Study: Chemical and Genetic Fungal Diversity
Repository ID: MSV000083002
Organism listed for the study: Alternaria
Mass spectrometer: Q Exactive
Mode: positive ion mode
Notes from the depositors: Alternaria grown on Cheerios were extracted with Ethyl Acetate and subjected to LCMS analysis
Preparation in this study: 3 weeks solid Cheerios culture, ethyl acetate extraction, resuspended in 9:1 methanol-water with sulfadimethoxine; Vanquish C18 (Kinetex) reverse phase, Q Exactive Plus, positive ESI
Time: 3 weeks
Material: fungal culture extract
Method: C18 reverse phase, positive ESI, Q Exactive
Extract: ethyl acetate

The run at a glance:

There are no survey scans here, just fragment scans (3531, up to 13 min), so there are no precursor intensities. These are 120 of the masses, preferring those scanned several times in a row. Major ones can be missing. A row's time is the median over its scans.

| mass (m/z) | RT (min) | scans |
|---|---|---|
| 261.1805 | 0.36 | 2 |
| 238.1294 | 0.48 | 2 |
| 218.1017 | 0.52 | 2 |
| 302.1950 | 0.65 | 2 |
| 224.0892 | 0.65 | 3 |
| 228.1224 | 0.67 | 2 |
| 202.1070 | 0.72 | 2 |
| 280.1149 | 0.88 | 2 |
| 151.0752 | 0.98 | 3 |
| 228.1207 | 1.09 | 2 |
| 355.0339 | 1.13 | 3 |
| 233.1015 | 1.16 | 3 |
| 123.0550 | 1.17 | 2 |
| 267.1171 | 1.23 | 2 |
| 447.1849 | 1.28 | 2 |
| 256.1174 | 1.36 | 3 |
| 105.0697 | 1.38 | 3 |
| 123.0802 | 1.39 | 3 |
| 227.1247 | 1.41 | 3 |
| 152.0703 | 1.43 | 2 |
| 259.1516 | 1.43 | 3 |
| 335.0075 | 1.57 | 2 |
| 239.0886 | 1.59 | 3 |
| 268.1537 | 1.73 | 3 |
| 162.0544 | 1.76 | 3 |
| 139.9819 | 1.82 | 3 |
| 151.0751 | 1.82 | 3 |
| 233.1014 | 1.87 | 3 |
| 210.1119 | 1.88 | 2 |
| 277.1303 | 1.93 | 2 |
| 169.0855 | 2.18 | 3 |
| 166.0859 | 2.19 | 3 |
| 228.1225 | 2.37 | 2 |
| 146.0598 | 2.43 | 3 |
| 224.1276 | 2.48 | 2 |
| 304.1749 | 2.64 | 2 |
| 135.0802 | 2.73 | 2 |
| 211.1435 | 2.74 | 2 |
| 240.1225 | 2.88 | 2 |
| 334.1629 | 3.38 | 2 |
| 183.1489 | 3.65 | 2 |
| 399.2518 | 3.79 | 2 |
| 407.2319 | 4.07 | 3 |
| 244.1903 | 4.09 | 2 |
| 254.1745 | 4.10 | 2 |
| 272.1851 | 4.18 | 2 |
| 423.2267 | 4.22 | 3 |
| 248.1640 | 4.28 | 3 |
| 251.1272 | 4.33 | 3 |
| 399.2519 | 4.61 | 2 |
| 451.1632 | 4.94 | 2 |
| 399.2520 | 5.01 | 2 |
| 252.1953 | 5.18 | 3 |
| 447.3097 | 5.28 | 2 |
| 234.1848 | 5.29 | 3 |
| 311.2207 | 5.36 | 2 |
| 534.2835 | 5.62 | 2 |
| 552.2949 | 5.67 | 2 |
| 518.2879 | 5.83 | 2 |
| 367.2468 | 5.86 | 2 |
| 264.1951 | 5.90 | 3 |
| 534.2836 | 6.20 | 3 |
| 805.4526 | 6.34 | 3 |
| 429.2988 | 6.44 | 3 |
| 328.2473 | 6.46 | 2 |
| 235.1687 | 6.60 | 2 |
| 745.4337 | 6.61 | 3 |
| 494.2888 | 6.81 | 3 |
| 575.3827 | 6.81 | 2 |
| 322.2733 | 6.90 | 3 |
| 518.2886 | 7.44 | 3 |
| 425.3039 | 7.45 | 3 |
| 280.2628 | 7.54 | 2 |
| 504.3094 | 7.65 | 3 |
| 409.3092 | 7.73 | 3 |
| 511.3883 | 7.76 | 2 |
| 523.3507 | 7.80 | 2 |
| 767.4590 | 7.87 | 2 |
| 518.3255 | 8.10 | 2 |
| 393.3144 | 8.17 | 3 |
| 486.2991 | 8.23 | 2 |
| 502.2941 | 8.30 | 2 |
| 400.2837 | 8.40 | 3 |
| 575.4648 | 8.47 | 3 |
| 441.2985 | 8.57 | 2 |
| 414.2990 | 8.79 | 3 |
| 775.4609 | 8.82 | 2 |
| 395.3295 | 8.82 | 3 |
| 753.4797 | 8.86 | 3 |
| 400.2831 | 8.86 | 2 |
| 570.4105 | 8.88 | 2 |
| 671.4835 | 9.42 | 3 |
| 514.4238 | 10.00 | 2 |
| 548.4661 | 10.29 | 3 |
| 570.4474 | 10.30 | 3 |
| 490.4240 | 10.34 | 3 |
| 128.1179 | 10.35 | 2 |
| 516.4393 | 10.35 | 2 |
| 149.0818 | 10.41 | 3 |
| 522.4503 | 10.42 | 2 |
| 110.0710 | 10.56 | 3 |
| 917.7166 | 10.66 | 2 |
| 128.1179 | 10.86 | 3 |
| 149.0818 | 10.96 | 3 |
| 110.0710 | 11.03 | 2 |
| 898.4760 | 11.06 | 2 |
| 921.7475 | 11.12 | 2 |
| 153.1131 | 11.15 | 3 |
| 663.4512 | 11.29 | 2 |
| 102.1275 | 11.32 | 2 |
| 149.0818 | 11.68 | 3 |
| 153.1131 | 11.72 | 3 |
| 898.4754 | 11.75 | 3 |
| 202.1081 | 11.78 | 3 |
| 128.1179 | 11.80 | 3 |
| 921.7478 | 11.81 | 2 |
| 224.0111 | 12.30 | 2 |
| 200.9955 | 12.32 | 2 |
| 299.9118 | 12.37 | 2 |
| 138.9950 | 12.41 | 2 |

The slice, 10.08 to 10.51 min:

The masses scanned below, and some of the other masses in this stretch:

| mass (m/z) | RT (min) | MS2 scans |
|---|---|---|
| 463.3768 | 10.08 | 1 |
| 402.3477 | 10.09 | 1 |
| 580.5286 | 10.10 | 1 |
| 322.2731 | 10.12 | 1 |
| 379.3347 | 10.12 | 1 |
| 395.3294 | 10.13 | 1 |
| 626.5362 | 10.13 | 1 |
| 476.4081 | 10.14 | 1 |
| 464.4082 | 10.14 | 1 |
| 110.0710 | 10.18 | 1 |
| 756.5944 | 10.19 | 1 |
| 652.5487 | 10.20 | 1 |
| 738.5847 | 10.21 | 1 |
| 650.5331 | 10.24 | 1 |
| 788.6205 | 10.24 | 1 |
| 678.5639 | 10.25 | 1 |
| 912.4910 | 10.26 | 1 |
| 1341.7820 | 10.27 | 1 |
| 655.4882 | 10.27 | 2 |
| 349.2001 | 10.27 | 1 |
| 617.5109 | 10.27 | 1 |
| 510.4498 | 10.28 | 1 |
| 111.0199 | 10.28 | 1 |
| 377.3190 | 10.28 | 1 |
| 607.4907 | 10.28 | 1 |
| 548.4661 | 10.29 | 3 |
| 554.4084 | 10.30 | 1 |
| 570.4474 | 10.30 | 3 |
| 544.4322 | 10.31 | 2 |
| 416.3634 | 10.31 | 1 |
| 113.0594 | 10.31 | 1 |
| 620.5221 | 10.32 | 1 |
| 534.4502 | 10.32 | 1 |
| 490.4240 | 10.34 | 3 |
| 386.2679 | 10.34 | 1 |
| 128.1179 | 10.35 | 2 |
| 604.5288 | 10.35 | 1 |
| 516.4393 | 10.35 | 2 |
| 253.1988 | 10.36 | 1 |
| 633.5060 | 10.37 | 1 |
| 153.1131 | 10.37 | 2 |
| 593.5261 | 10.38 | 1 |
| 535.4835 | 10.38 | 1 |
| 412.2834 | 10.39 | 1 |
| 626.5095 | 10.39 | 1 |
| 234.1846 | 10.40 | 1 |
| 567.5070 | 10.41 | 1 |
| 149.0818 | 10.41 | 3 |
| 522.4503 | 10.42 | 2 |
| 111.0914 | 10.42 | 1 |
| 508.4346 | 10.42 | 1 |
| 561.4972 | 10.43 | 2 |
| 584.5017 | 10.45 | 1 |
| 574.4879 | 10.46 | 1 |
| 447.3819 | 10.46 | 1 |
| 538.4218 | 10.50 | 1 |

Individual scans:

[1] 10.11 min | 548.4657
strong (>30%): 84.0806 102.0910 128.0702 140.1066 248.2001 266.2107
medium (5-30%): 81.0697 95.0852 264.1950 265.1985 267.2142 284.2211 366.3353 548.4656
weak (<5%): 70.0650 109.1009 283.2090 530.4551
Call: C34H62NO4+; most likely C34H61NO4 as [M+H]+. No structure assigned. (p = 0.83).
Structure candidates for C34H61NO4 [M+H]+, most likely first: CCCCCCCCC=CCCCCCCCC(=O)OCC1CCCN1C(=O)C(C)C(=O)CCCCCCC (in silico): 0.11; something else: 0.89
Fragment ions: 548.4656 C34H62NO4+ precursor; 530.4551 C34H60NO3+ (H2O lost); 366.3353 C23H44NO2+; 284.2211 C16H30NO3+; 266.2107 C16H28NO2+; 264.1950 C16H26NO2+; 248.2001 C16H26NO+; 140.1066 C8H14NO+; 128.0702 C6H10NO2+; 102.0910 C5H12NO+; 95.0852 C7H11+; 84.0806 C5H10N+; 81.0697 C6H9+; 70.0650 C4H8N+

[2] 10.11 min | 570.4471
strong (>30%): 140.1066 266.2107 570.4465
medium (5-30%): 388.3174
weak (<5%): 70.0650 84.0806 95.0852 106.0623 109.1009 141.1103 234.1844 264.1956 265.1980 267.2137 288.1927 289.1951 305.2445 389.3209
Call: Elutes with scan 1, and together they fit one molecule, C34H61NO4, as [M+H]+ there and [M+Na]+ here. That would make the ion C34H61NNaO4+.
Fragment ions: 570.4465 C34H61NNaO4+ precursor; 388.3174 C23H43NNaO2+; 305.2445 C18H34NaO2+; 288.1927 C16H27NNaO2+; 266.2107 C16H28NO2+; 140.1066 C8H14NO+; 84.0806 C5H10N+

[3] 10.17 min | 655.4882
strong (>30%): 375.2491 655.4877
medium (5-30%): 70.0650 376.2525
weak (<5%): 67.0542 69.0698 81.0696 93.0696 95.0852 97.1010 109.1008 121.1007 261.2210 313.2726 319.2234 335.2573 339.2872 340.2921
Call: Small ions: 95.0852 C7H11+, 81.0696 C6H9+, 70.0650 C4H8N+, 69.0698 C5H9+, 67.0542 C5H7+.

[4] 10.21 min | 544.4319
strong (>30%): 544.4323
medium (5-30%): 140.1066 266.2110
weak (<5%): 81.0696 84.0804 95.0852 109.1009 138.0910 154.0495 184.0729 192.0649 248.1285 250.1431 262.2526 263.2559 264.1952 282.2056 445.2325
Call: C32H59NNaO4+; most likely C32H59NO4 as [M+Na]+. No structure assigned. This ion alone may not settle the call. (p = 0.86).
Fragment ions: 544.4323 C32H59NNaO4+ precursor; 282.2056 C16H28NO3+; 266.2110 C16H28NO2+; 264.1952 C16H26NO2+; 262.2526 C18H32N+; 250.1431 C14H20NO3+; 154.0495 C7H8NO3+; 140.1066 C8H14NO+; 138.0910 C8H12NO+; 84.0804 C5H10N+; 81.0696 C6H9+

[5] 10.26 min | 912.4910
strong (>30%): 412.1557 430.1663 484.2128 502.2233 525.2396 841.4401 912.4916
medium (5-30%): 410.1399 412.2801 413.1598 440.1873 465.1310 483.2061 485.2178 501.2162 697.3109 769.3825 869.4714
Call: Unknown.

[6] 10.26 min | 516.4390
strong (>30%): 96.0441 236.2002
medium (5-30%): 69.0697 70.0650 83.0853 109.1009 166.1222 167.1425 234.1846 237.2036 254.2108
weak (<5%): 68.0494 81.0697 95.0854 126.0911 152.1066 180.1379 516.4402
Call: Composition C33H58NO3+; not identified further. (p = 0.94).
Fragment ions: 516.4402 C33H58NO3+ precursor; 254.2108 C15H28NO2+; 236.2002 C15H26NO+; 234.1846 C15H24NO+; 180.1379 C11H18NO+; 167.1425 C11H19O+; 166.1222 C10H16NO+; 152.1066 C9H14NO+; 126.0911 C7H12NO+; 109.1009 C8H13+; 96.0441 C5H6NO+; 95.0854 C7H11+; 83.0853 C6H11+; 81.0697 C6H9+; 70.0650 C4H8N+; 69.0697 C5H9+

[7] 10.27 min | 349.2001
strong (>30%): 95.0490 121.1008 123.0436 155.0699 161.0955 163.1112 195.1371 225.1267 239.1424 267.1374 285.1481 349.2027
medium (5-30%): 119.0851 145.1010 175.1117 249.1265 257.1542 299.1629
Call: Composition C20H29O5+; not identified further. (p = 0.99).
Fragment ions: 349.2027 C20H29O5+ precursor; 299.1629 C19H23O3+; 285.1481 C18H21O3+; 267.1374 C18H19O2+; 249.1265 C18H17O+; 239.1424 C17H19O+; 195.1371 C12H19O2+; 175.1117 C12H15O+; 163.1112 C11H15O+; 161.0955 C11H13O+; 155.0699 C8H11O3+; 145.1010 C11H13+; 123.0436 C7H7O2+; 121.1008 C9H13+; 119.0851 C9H11+; 95.0490 C6H7O+

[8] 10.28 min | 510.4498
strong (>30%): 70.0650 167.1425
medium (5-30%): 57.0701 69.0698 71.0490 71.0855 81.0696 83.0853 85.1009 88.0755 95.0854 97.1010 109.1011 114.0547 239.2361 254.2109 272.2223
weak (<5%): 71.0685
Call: Composition C31H60NO4+; not identified further. (p = 0.93).
Fragment ions: 272.2223 C15H30NO3+; 254.2109 C15H28NO2+; 239.2361 C16H31O+; 167.1425 C11H19O+; 114.0547 C5H8NO2+; 109.1011 C8H13+; 97.1010 C7H13+; 95.0854 C7H11+; 88.0755 C4H10NO+; 85.1009 C6H13+; 83.0853 C6H11+; 81.0696 C6H9+; 71.0855 C5H11+; 71.0490 C4H7O+; 70.0650 C4H8N+; 69.0698 C5H9+; 57.0701 C4H9+

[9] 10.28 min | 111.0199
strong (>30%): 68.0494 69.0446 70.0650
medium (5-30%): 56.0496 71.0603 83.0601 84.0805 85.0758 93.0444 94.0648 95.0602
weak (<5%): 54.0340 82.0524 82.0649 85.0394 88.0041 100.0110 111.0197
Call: No confident match or formula.

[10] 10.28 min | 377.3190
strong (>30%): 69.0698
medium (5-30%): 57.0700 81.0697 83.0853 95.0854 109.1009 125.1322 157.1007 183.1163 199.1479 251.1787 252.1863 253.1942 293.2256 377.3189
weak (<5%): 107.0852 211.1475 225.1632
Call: Composition C28H41+; not identified further. (p = 1.00).
Fragment ions: 377.3189 C28H41+ precursor; 293.2256 C22H29+ (C6H12 lost); 253.1942 C19H25+; 252.1863 C19H24+•; 251.1787 C19H23+; 225.1632 C17H21+; 211.1475 C16H19+; 199.1479 C15H19+; 183.1163 C14H15+; 157.1007 C12H13+; 125.1322 C9H17+; 109.1009 C8H13+; 107.0852 C8H11+; 95.0854 C7H11+; 83.0853 C6H11+; 81.0697 C6H9+; 69.0698 C5H9+; 57.0700 C4H9+

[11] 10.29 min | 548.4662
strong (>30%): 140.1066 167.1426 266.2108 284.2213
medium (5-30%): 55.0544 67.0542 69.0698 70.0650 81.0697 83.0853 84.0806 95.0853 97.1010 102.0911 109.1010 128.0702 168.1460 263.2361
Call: Composition C34H62NO4+; not identified further. (p = 1.00).
Fragment ions: 284.2213 C16H30NO3+; 266.2108 C16H28NO2+; 263.2361 C18H31O+; 167.1426 C11H19O+; 140.1066 C8H14NO+; 128.0702 C6H10NO2+; 109.1010 C8H13+; 102.0911 C5H12NO+; 97.1010 C7H13+; 95.0853 C7H11+; 84.0806 C5H10N+; 83.0853 C6H11+; 81.0697 C6H9+; 70.0650 C4H8N+; 69.0698 C5H9+; 67.0542 C5H7+; 55.0544 C4H7+

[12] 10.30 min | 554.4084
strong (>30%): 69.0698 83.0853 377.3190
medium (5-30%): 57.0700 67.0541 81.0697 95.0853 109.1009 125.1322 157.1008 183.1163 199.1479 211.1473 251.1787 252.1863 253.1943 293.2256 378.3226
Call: Small ions: 157.1008 C12H13+, 125.1322 C9H17+, 109.1009 C8H13+, 95.0853 C7H11+, 83.0853 C6H11+, 81.0697 C6H9+, 69.0698 C5H9+, 67.0541 C5H7+, 57.0700 C4H9+. Ranked ion formulas (unconfirmed): C37H52N3O+, score 0.18.

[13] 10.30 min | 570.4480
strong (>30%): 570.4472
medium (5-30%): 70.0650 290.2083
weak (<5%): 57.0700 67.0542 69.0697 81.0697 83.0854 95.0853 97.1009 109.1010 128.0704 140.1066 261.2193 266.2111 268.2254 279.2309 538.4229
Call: Appears at about the same time as scan 1, and together they fit one molecule, C34H61NO4, as [M+H]+ there and [M+Na]+ here. The ion is then C34H61NNaO4+.
Fragment ions: 570.4472 C34H61NNaO4+ precursor; 538.4229 C33H57NNaO3+ (CH4O lost); 290.2083 C16H29NNaO2+; 279.2309 C18H31O2+; 266.2111 C16H28NO2+; 140.1066 C8H14NO+; 128.0704 C6H10NO2+; 109.1010 C8H13+; 97.1009 C7H13+; 95.0853 C7H11+; 83.0854 C6H11+; 81.0697 C6H9+; 70.0650 C4H8N+; 69.0697 C5H9+; 67.0542 C5H7+; 57.0700 C4H9+

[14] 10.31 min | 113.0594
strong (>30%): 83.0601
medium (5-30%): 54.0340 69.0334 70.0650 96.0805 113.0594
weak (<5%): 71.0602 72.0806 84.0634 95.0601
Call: Composition C6H9O2+; not identified further. May be an in-source fragment. Some main peaks are unassigned, so the spectrum may be mixed.

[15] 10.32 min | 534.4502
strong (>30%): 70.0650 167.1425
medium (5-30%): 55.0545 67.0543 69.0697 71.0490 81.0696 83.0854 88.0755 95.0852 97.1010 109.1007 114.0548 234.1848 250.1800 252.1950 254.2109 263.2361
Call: Composition C33H60NO4+; not identified further. (p = 0.98).
Fragment ions: 263.2361 C18H31O+; 254.2109 C15H28NO2+; 252.1950 C15H26NO2+; 250.1800 C15H24NO2+; 234.1848 C15H24NO+; 167.1425 C11H19O+; 114.0548 C5H8NO2+; 109.1007 C8H13+; 97.1010 C7H13+; 95.0852 C7H11+; 88.0755 C4H10NO+; 83.0854 C6H11+; 81.0696 C6H9+; 71.0490 C4H7O+; 70.0650 C4H8N+; 69.0697 C5H9+; 67.0543 C5H7+; 55.0545 C4H7+

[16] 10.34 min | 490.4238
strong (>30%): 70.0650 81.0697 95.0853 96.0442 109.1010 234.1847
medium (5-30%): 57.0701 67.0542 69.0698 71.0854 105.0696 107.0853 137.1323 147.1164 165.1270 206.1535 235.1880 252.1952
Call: Composition C31H56NO3+; not identified further. (p = 0.95).
Fragment ions: 252.1952 C15H26NO2+; 234.1847 C15H24NO+; 206.1535 C13H20NO+; 165.1270 C11H17O+; 147.1164 C11H15+; 137.1323 C10H17+; 109.1010 C8H13+; 107.0853 C8H11+; 105.0696 C8H9+; 96.0442 C5H6NO+; 95.0853 C7H11+; 81.0697 C6H9+; 71.0854 C5H11+; 70.0650 C4H8N+; 69.0698 C5H9+; 67.0542 C5H7+; 57.0701 C4H9+

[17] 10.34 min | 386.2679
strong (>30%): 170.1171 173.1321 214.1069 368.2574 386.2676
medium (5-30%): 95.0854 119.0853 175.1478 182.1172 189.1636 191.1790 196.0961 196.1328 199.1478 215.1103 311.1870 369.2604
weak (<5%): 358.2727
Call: C24H36NO3+; most likely C24H35NO3 as [M+H]+. No structure assigned. (p = 0.92).
Fragment ions: 386.2676 C24H36NO3+ precursor; 368.2574 C24H34NO2+ (H2O lost); 358.2727 C23H36NO2+ (CO lost); 199.1478 C15H19+; 196.1328 C11H18NO2+; 196.0961 C10H14NO3+; 191.1790 C14H23+; 189.1636 C14H21+; 182.1172 C10H16NO2+; 175.1478 C13H19+; 173.1321 C13H17+; 170.1171 C9H16NO2+; 119.0853 C9H11+; 95.0854 C7H11+

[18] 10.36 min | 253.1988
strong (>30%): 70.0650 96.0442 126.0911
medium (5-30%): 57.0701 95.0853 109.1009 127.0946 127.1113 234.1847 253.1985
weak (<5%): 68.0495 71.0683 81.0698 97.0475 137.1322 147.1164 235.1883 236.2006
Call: Composition C15H26NO2+; not identified further. What was isolated is the M+1 isotope of that ion. (p = 0.98)

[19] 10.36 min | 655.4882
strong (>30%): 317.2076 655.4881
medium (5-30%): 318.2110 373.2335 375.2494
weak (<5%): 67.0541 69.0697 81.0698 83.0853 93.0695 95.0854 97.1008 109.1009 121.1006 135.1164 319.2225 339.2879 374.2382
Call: Tentative composition C39H68NaO6+.
Fragment ions: 655.4881 C39H68NaO6+ precursor; 375.2494 C21H36NaO4+; 373.2335 C21H34NaO4+; 339.2879 C21H39O3+; 319.2225 C18H32NaO3+; 317.2076 C18H30NaO3+; 95.0854 C7H11+; 83.0853 C6H11+

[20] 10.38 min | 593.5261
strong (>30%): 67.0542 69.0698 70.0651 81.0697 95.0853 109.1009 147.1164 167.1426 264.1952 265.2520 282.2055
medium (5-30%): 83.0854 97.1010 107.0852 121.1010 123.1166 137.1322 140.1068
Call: Tentative composition C36H69N2O4+. This ion alone may not settle the call. (p = 0.56).
Fragment ions: 282.2055 C16H28NO3+; 265.2520 C18H33O+; 264.1952 C16H26NO2+; 167.1426 C11H19O+; 147.1164 C11H15+; 140.1068 C8H14NO+; 137.1322 C10H17+; 123.1166 C9H15+; 121.1010 C9H13+; 109.1009 C8H13+; 107.0852 C8H11+; 97.1010 C7H13+; 95.0853 C7H11+; 83.0854 C6H11+; 81.0697 C6H9+; 70.0651 C4H8N+; 69.0698 C5H9+; 67.0542 C5H7+

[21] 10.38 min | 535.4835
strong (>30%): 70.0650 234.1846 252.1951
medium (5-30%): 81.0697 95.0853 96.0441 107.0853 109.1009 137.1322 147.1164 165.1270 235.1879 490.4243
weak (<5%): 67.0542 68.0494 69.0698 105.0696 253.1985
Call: Small ions: 165.1270 C11H17O+, 147.1164 C11H15+, 137.1322 C10H17+, 109.1009 C8H13+, 107.0853 C8H11+, 96.0441 C5H6NO+, 95.0853 C7H11+, 81.0697 C6H9+, 70.0650 C4H8N+. Commonly read as 70.0650 (proline immonium), though other structures fit. Ranked ion formulas (unconfirmed): C33H63N2O3+, score 0.12.

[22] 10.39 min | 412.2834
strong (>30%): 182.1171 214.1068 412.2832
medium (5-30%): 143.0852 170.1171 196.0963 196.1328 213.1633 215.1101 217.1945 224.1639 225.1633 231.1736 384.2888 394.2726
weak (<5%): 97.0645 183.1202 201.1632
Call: Composition C26H38NO3+; not identified further. (p = 0.99).
Fragment ions: 412.2832 C26H38NO3+ precursor; 394.2726 C26H36NO2+ (H2O lost); 384.2888 C25H38NO2+ (CO lost); 231.1736 C16H23O+; 225.1633 C17H21+; 224.1639 C13H22NO2+; 217.1945 C16H25+; 213.1633 C16H21+; 201.1632 C15H21+; 196.1328 C11H18NO2+; 196.0963 C10H14NO3+; 182.1171 C10H16NO2+; 170.1171 C9H16NO2+; 143.0852 C11H11+; 97.0645 C6H9O+

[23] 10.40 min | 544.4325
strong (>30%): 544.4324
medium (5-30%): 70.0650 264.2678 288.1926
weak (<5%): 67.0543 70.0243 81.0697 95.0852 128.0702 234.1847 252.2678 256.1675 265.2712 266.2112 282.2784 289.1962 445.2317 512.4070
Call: Tentative composition C32H59NNaO4+. (p = 0.64).
Fragment ions: 544.4324 C32H59NNaO4+ precursor; 512.4070 C31H55NNaO3+ (CH4O lost); 288.1926 C16H27NNaO2+; 282.2784 C18H36NO+; 264.2678 C18H34N+; 256.1675 C15H23NNaO+; 252.2678 C17H34N+; 128.0702 C6H10NO2+; 95.0852 C7H11+; 81.0697 C6H9+; 70.0650 C4H8N+

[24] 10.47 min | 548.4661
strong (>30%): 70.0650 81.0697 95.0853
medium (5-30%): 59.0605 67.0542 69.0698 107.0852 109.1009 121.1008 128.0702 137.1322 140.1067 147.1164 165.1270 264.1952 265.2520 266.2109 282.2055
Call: Composition C34H62NO4+; not identified further. (p = 0.95).
Fragment ions: 282.2055 C16H28NO3+; 266.2109 C16H28NO2+; 265.2520 C18H33O+; 264.1952 C16H26NO2+; 165.1270 C11H17O+; 147.1164 C11H15+; 140.1067 C8H14NO+; 137.1322 C10H17+; 128.0702 C6H10NO2+; 121.1008 C9H13+; 109.1009 C8H13+; 107.0852 C8H11+; 95.0853 C7H11+; 81.0697 C6H9+; 70.0650 C4H8N+; 69.0698 C5H9+; 67.0542 C5H7+

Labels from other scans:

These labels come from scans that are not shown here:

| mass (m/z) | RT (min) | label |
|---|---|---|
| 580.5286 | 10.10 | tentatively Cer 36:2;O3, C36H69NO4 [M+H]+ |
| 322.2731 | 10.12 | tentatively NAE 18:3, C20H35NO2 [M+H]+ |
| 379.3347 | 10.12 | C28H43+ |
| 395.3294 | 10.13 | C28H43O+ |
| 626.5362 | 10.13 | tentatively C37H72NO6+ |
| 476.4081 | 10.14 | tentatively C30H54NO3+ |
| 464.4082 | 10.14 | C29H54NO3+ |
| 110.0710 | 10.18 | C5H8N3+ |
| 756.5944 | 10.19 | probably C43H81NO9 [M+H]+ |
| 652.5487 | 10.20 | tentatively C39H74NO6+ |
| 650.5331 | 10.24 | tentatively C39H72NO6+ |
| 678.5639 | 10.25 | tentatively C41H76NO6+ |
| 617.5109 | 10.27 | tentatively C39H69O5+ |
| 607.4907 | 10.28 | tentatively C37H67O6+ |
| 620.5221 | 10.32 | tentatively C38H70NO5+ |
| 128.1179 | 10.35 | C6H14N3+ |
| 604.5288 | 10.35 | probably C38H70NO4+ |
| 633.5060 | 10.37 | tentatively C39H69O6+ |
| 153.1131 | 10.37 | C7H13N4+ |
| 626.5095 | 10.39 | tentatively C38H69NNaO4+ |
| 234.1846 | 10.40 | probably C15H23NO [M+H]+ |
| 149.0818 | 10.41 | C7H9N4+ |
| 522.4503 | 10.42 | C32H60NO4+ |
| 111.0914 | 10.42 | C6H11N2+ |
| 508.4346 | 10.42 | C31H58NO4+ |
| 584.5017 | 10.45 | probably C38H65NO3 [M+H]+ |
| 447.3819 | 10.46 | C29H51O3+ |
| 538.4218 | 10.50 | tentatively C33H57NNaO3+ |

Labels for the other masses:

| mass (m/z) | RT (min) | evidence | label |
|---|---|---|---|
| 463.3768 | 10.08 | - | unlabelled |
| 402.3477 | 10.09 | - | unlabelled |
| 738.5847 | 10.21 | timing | probably [M+H-H2O]+ of the molecule that gives 756.5944 (C43H81NO9) |
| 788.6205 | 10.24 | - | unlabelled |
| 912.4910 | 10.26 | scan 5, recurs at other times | unlabelled (perhaps background, or a peak's tail) |
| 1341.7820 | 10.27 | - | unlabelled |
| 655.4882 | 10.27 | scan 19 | tentatively C39H68NaO6+ |
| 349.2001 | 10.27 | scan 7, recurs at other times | C20H29O5+ (perhaps background, or a peak's tail) |
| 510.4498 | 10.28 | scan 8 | C31H60NO4+ |
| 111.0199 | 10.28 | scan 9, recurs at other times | unlabelled (perhaps background, or a peak's tail) |
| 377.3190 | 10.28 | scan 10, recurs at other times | C28H41+ (perhaps background, or a peak's tail) |
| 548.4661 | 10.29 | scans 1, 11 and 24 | probably C34H61NO4 [M+H]+ |
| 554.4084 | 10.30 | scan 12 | unlabelled |
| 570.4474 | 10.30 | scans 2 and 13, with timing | probably [M+Na]+ of the molecule that gives 548.4661 (C34H61NO4) |
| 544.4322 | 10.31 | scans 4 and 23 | probably C32H59NO4 [M+Na]+ |
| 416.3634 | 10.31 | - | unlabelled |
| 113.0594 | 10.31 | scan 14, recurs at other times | probably C6H9O2+ (the spectrum may be mixed) (perhaps background, or a peak's tail) |
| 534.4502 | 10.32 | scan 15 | C33H60NO4+ |
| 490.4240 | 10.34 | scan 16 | C31H56NO3+ |
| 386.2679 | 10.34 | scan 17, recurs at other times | probably C24H35NO3 [M+H]+ (perhaps background, or a peak's tail) |
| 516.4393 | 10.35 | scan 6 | C33H58NO3+ |
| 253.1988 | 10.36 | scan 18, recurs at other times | perhaps an isotope peak of C15H26NO2+ (perhaps background, or a peak's tail) |
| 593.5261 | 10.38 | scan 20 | tentatively C36H69N2O4+ |
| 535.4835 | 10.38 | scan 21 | unlabelled |
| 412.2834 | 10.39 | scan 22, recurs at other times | C26H38NO3+ (perhaps background, or a peak's tail) |
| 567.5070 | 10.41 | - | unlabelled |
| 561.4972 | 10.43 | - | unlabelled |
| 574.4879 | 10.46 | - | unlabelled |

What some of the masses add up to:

- At 10.19 min, 2 masses probably come from one molecule, C43H81NO9: 756.5944 [M+H]+ and 738.5847 [M+H-H2O]+.
- At 10.29 min, 2 masses probably come from one molecule, C34H61NO4: 548.4661 [M+H]+ and 570.4474 [M+Na]+.